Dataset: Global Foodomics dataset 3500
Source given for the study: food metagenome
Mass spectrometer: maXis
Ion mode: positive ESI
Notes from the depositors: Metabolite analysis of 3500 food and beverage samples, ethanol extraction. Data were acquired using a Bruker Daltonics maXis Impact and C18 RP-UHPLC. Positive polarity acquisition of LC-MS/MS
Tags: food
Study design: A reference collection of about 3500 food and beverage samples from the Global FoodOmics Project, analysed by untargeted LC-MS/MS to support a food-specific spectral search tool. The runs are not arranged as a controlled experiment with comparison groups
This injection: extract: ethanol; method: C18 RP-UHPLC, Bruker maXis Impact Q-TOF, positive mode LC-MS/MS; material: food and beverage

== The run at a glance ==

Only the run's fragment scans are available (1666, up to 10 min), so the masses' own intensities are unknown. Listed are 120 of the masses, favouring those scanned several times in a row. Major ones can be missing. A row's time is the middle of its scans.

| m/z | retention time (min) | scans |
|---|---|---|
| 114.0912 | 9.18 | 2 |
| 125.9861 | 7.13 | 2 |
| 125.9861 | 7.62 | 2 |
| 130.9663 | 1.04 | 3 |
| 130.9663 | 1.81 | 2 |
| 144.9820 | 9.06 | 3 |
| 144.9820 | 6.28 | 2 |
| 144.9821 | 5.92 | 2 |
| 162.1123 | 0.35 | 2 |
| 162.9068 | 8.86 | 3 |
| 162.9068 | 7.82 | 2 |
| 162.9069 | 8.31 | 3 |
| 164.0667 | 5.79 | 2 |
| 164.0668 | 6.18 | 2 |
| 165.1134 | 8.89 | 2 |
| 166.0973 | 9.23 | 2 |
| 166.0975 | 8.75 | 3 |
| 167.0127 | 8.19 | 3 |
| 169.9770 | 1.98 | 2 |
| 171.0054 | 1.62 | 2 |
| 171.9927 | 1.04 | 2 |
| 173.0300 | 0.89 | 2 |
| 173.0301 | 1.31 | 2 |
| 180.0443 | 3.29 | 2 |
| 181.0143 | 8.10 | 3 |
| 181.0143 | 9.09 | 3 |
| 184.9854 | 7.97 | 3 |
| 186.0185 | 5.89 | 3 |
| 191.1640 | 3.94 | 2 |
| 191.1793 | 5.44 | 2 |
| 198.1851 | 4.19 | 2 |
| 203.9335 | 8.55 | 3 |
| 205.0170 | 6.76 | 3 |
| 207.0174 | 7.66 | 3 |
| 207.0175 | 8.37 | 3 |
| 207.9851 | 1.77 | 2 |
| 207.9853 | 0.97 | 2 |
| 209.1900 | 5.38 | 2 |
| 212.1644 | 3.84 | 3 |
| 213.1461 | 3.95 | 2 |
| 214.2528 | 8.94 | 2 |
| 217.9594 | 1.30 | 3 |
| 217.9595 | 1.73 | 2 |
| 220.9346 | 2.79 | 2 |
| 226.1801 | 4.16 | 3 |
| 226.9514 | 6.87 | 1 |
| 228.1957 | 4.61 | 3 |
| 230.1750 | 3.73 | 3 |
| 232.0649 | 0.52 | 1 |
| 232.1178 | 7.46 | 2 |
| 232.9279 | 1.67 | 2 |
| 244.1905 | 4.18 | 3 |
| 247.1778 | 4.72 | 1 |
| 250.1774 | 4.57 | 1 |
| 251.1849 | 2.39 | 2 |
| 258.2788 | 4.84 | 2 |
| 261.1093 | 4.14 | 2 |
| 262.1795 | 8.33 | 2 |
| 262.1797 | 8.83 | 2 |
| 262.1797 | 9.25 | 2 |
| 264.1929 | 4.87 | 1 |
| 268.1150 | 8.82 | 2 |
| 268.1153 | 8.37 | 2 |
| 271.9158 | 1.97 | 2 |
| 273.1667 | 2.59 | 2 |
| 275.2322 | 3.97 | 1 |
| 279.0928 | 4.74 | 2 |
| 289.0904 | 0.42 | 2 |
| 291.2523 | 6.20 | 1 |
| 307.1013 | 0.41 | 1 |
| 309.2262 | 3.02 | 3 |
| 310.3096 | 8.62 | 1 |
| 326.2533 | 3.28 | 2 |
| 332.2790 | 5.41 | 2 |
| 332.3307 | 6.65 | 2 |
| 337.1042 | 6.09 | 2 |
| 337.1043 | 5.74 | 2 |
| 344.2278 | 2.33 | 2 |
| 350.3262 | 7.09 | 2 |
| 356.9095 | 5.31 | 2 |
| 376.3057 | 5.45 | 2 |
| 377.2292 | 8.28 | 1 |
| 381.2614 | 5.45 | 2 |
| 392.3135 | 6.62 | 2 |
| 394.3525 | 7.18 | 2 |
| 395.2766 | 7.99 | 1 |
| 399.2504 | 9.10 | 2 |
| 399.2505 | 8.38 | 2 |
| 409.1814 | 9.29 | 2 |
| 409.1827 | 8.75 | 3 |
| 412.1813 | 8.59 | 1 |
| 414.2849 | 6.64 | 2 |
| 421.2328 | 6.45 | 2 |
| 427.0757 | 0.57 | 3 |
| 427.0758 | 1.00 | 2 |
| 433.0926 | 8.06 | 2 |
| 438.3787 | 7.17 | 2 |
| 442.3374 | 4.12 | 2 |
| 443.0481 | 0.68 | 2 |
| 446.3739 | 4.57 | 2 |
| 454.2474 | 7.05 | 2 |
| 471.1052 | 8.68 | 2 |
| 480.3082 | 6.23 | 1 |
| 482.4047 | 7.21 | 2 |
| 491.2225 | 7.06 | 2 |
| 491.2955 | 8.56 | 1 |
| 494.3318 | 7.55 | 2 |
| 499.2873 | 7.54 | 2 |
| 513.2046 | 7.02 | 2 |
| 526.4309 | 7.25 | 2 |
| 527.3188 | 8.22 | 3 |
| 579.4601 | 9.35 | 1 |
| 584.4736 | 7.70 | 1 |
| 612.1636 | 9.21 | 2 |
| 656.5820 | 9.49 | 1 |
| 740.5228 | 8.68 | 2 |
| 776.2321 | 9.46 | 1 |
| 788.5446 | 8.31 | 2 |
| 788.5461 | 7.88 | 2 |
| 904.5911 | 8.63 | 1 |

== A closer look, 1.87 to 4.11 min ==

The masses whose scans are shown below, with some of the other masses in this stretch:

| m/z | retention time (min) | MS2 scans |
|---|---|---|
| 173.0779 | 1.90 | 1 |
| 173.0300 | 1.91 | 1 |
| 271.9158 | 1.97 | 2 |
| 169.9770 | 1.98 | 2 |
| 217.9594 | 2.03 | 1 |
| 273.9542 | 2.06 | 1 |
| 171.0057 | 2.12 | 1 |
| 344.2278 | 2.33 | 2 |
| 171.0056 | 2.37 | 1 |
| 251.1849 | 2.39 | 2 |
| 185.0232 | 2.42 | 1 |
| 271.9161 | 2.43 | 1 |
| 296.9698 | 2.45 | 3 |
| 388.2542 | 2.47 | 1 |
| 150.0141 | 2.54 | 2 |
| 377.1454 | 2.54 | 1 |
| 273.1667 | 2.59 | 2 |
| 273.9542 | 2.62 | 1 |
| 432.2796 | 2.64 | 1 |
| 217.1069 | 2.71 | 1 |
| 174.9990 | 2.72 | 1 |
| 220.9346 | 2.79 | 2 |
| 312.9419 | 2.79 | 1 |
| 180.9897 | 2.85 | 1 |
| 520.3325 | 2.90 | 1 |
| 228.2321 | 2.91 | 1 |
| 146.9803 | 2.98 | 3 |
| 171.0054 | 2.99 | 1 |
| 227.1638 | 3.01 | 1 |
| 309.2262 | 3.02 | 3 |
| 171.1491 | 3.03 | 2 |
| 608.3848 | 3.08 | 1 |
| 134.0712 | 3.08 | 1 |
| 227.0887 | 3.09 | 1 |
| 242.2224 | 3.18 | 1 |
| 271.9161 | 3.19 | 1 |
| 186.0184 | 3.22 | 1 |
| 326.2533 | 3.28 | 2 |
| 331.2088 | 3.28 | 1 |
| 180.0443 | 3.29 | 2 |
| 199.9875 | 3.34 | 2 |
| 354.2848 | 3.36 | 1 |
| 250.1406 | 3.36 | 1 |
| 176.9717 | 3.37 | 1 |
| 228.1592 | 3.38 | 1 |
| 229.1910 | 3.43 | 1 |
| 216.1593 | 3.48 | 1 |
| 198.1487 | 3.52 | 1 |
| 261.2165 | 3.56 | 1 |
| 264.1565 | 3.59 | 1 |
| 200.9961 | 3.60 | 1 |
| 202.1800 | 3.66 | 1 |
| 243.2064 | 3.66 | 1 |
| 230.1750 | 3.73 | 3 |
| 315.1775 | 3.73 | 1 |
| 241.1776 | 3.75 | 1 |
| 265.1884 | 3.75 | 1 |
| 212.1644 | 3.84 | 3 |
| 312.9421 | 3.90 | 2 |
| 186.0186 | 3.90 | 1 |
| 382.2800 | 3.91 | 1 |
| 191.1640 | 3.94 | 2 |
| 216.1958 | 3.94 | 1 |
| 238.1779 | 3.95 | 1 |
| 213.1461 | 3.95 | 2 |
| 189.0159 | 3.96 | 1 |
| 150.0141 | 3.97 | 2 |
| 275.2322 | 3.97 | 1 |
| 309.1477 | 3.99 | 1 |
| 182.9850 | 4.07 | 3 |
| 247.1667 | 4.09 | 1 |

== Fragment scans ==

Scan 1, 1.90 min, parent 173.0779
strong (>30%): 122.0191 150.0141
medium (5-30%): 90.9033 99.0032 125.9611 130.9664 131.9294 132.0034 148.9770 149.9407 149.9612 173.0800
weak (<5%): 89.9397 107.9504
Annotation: Ion formula probably C6H14NaO4+. This spectrum alone may not be enough to confirm it. Much of the strong signal is not assigned to this ion.

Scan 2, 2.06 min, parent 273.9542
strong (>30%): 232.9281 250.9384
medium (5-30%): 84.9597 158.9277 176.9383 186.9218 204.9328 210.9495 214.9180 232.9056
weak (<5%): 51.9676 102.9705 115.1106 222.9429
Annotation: Reads as inorganic or metal-containing ion. Estimated probability 0.80.

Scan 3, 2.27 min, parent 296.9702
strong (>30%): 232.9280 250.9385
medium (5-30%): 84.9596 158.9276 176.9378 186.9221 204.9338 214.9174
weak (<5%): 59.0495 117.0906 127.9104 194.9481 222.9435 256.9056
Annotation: Reads as inorganic or metal-containing ion. Estimated probability 0.80.

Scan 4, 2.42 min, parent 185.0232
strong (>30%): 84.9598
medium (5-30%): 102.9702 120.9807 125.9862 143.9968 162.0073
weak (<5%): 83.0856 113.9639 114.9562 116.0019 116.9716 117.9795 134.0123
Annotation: Reads as calcium adduct ion (CaC5H9N2O3+). Estimated probability 0.93.

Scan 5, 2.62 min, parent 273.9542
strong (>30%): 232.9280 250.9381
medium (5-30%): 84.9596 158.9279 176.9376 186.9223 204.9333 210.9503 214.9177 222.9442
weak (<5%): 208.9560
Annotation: Reads as inorganic or metal-containing ion. Estimated probability 0.80.

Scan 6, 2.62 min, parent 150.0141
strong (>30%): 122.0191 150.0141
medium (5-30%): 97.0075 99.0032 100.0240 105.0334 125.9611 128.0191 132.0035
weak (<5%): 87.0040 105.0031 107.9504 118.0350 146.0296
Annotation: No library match. No confident formula. Neutral losses: H2O to 132.0035, CO to 122.0191.

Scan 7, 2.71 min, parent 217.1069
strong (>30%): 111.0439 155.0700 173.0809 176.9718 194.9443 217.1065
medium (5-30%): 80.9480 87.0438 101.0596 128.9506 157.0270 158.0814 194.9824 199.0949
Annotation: [M+H]+ of C10H16O5; best candidate, uncertain: Lactone G (AA-DEG), O=C1CCCCC(=O)OCCOCCO1. This spectrum alone may not be enough to confirm it. Estimated probability 0.51.
Chance of each structure for C10H16O5 [M+H]+:
  Lactone G (AA-DEG), O=C1CCCCC(=O)OCCOCCO1: 0.51
  none of these: 0.49
Annotated peaks:
  217.1065: precursor
  173.0809: C8H13O4+ (loss of C2H4O)
  155.0700: C8H11O3+ (loss of C2H6O2)
  111.0439: C6H7O2+
  101.0596: C5H9O2+
  87.0438: C4H7O2+

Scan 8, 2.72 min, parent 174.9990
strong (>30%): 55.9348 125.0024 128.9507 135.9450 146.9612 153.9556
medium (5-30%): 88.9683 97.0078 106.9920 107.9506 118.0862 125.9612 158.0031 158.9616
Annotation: Reads as inorganic or metal-containing ion. Estimated probability 0.80.

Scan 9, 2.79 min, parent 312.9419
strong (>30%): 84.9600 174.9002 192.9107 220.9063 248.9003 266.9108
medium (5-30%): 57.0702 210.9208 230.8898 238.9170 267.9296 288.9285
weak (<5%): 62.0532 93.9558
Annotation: Reads as inorganic or metal-containing ion. Estimated probability 0.80.

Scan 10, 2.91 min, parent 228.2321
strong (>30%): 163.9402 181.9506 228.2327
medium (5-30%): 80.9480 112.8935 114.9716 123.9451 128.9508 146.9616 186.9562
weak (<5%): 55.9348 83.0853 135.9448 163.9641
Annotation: Reads as inorganic or metal-containing ion. Estimated probability 0.80.

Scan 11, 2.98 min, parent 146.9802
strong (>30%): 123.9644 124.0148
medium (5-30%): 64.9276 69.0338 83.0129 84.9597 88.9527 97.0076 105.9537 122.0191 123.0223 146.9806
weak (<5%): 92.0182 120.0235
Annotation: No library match. No confident formula.

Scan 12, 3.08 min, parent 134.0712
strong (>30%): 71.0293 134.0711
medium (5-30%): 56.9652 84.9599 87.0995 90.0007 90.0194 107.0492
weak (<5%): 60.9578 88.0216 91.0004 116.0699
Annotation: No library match. No confident formula. Fragments with one fitting formula: 107.0492 C7H7O+.

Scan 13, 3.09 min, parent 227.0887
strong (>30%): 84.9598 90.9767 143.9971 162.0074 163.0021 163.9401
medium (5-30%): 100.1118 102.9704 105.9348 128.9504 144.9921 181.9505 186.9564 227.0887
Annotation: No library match. No confident formula.

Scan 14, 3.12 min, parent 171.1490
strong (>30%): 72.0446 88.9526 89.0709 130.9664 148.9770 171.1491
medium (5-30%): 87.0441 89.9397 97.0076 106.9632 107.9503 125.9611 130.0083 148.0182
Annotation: C9H19N2O+; most likely C9H18N2O as [M+H]+. No structure assigned. Much of the strong signal is not assigned to this ion.

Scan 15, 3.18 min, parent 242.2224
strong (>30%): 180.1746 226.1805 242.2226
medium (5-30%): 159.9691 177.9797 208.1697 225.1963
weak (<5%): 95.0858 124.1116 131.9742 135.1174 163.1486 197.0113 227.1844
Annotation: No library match. No confident formula. Neutral losses: NH3 to 225.1963. Fragments with one fitting formula: 124.1116 C8H14N+.

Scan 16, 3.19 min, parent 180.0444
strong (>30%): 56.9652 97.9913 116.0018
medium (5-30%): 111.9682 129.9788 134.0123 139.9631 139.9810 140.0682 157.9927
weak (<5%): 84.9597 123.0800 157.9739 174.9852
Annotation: Reads as calcium adduct ion (CaC6H10N3O+). Estimated probability 0.52.

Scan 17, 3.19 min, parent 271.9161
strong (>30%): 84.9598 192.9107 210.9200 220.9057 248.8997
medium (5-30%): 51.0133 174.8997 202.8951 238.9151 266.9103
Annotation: Reads as inorganic or metal-containing ion. Estimated probability 0.80.

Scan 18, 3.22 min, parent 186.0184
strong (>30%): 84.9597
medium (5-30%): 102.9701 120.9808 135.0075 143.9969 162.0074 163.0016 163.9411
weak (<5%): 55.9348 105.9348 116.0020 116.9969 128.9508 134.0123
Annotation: Reads as calcium adduct ion (CaC4H8N3O3+). Estimated probability 0.61.

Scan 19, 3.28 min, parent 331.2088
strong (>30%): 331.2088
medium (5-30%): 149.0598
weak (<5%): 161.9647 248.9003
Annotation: The ion is C15H32NaO6+. Another ion of the same compound would help confirm this.

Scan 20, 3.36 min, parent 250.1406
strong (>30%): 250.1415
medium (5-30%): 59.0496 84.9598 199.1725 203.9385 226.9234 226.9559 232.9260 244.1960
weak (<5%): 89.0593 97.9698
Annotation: The ion is C12H21NNaO3+. Another ion of the same compound would help confirm this.

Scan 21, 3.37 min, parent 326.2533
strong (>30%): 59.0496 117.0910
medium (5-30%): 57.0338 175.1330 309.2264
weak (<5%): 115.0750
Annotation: Likely PPG (5), CC(O)COC(C)COC(C)COC(C)COC(C)CO (C15H32O6, [M+NH4]+). Estimated probability 0.71.
Chance of each structure for C15H32O6 [M+NH4]+:
  PPG (5), CC(O)COC(C)COC(C)COC(C)COC(C)CO: 0.71
  OCCCOCCCOCCCOCCCOCCCO: 0.09
  CC(O)COCC(C)OC(C)COCC(C)OC(C)CO: 0.03
  none of these: 0.17
Annotated peaks:
  309.2264: C15H33O6+ (loss of NH3)
  175.1330: C9H19O3+
  117.0910: C6H13O2+
  59.0496: C3H7O+
  57.0338: C3H5O+

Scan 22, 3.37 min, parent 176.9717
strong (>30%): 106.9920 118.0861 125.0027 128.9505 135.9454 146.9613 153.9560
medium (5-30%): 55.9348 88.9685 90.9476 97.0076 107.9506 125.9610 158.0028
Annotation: Reads as inorganic or metal-containing ion. Estimated probability 0.80.

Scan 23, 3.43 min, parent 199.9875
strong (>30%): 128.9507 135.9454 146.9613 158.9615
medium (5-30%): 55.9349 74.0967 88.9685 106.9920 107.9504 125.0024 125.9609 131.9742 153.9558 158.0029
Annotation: Reads as inorganic or metal-containing ion. Estimated probability 0.80.

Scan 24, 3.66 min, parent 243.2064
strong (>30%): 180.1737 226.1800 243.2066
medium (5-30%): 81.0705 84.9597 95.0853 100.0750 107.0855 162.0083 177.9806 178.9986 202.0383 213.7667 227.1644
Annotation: Ion formula probably C13H27N2O2+. Estimated probability 0.76.
Annotated peaks:
  243.2066: precursor
  226.1800: C13H24NO2+ (loss of NH3)
  180.1737: C12H22N+ (loss of CH5NO2)
  107.0855: C8H11+
  100.0750: C5H10NO+
  95.0853: C7H11+
  81.0705: C6H9+

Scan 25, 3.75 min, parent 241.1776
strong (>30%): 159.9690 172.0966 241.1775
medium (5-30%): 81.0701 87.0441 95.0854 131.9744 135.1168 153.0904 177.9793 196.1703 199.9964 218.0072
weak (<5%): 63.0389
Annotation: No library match. No confident formula.

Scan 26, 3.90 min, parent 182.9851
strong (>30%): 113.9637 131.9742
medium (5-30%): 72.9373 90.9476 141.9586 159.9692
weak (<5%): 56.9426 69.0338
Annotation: Reads as inorganic or metal-containing ion. Estimated probability 0.80.

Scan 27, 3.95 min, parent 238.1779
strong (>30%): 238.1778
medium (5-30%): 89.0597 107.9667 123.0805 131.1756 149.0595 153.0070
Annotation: The ion is C12H25NNaO2+. Another ion of the same compound would help confirm this.

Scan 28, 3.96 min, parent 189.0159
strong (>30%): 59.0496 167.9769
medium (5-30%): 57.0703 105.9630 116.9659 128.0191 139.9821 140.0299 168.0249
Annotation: Reads as inorganic or metal-containing ion. Estimated probability 0.80.

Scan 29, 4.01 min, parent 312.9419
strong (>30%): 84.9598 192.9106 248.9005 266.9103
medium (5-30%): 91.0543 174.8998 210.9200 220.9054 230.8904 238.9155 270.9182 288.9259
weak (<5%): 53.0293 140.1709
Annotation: Reads as inorganic or metal-containing ion. Estimated probability 0.80.

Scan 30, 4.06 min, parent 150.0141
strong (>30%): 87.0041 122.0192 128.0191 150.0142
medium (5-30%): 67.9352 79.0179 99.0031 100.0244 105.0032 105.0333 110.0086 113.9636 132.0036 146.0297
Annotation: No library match. No confident formula. Neutral losses: H2O to 132.0036, CO to 122.0192. Fragments with one fitting formula: 79.0179 C5H3O+.

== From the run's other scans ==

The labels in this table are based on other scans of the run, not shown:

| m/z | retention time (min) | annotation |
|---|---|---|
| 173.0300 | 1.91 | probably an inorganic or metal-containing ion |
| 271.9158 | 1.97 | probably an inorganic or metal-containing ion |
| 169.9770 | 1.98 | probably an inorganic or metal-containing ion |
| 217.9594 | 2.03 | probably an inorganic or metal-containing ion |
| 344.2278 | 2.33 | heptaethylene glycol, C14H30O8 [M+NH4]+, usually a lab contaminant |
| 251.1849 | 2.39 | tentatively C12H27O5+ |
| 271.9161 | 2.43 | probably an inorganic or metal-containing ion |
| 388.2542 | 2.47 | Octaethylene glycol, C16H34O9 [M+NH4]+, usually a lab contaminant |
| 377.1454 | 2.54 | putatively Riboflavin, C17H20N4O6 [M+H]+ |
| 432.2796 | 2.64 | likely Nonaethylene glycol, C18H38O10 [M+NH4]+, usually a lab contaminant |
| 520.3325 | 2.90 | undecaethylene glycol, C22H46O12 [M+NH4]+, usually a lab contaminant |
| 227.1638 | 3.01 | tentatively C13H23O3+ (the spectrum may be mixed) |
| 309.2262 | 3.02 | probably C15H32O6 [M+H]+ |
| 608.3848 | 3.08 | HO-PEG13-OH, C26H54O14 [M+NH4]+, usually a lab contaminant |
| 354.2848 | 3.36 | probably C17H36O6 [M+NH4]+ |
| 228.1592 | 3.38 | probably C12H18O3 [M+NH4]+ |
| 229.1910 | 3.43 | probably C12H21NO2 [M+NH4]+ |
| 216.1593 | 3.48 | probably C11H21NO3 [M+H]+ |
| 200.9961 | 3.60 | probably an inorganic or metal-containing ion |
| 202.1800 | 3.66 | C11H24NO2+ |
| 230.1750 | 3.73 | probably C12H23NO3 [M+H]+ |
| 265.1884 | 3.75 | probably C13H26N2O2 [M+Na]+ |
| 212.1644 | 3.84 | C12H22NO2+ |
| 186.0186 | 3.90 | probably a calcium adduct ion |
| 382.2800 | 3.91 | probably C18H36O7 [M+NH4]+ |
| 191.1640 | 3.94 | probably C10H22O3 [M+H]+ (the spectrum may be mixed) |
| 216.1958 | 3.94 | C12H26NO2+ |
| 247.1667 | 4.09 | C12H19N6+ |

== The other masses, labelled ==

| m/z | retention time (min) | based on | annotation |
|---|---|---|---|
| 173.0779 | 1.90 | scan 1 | tentatively C6H14NaO4+ (the spectrum may be mixed) |
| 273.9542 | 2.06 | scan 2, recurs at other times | probably an inorganic or metal-containing ion (perhaps background, or a peak's tail) |
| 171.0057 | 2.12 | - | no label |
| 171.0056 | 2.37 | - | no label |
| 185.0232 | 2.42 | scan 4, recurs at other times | probably a calcium adduct ion (perhaps background, or a peak's tail) |
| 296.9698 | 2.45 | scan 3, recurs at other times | probably an inorganic or metal-containing ion (perhaps background, or a peak's tail) |
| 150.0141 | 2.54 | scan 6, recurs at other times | no label (perhaps background, or a peak's tail) |
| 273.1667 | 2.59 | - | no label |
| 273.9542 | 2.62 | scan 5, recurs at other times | probably an inorganic or metal-containing ion (perhaps background, or a peak's tail) |
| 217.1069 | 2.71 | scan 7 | tentatively Lactone G (AA-DEG), C10H16O5 [M+H]+, usually a lab contaminant |
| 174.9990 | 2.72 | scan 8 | probably an inorganic or metal-containing ion |
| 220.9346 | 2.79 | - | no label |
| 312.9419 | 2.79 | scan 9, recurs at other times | probably an inorganic or metal-containing ion (perhaps background, or a peak's tail) |
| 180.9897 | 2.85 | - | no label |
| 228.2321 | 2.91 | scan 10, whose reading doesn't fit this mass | no label |
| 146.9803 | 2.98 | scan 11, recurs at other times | no label (perhaps background, or a peak's tail) |
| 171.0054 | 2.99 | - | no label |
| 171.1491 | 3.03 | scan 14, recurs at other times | probably C9H18N2O [M+H]+ (the spectrum may be mixed) (perhaps background, or a peak's tail) |
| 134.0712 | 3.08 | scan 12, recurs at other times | no label (perhaps background, or a peak's tail) |
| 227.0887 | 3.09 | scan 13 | no label |
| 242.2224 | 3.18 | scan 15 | no label |
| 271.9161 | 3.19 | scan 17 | probably an inorganic or metal-containing ion |
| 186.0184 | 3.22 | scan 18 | probably a calcium adduct ion |
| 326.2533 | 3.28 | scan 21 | likely PPG (5), C15H32O6 [M+NH4]+, usually a lab contaminant |
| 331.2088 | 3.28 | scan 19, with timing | probably [M+Na]+ of the molecule that gives 326.2533 (likely PPG (5)), usually a lab contaminant |
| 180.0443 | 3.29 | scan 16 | probably a calcium adduct ion |
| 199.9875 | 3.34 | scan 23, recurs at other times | probably an inorganic or metal-containing ion (perhaps background, or a peak's tail) |
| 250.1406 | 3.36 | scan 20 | probably C12H21NNaO3+ |
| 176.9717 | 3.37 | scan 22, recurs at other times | probably an inorganic or metal-containing ion (perhaps background, or a peak's tail) |
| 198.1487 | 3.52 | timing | probably [M+H-H2O]+ of the molecule that gives 216.1593 (C11H21NO3) |
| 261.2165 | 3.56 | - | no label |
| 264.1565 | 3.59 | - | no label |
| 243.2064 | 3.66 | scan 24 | tentatively C13H27N2O2+ |
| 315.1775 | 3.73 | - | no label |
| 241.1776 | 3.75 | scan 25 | no label |
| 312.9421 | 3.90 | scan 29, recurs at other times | probably an inorganic or metal-containing ion (perhaps background, or a peak's tail) |
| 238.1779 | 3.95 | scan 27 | probably C12H25NNaO2+ |
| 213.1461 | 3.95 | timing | probably [M+Na]+ of the molecule that gives 191.1640 (C10H22O3) |
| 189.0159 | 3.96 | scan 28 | probably an inorganic or metal-containing ion |
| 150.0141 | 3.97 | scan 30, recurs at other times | no label (perhaps background, or a peak's tail) |
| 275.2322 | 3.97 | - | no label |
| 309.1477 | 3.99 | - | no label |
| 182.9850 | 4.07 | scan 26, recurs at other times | probably an inorganic or metal-containing ion (perhaps background, or a peak's tail) |

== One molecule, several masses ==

- At 3.28 min, 2 masses probably come from one molecule, likely PPG (5) (C15H32O6), usually a lab contaminant: 326.2533 [M+NH4]+ and 331.2088 [M+Na]+.
- At 3.48 min, 2 masses probably come from one molecule, C11H21NO3: 216.1593 [M+H]+ and 198.1487 [M+H-H2O]+.
- At 3.94 min, 2 masses probably come from one molecule, C10H22O3: 191.1640 [M+H]+ and 213.1461 [M+Na]+.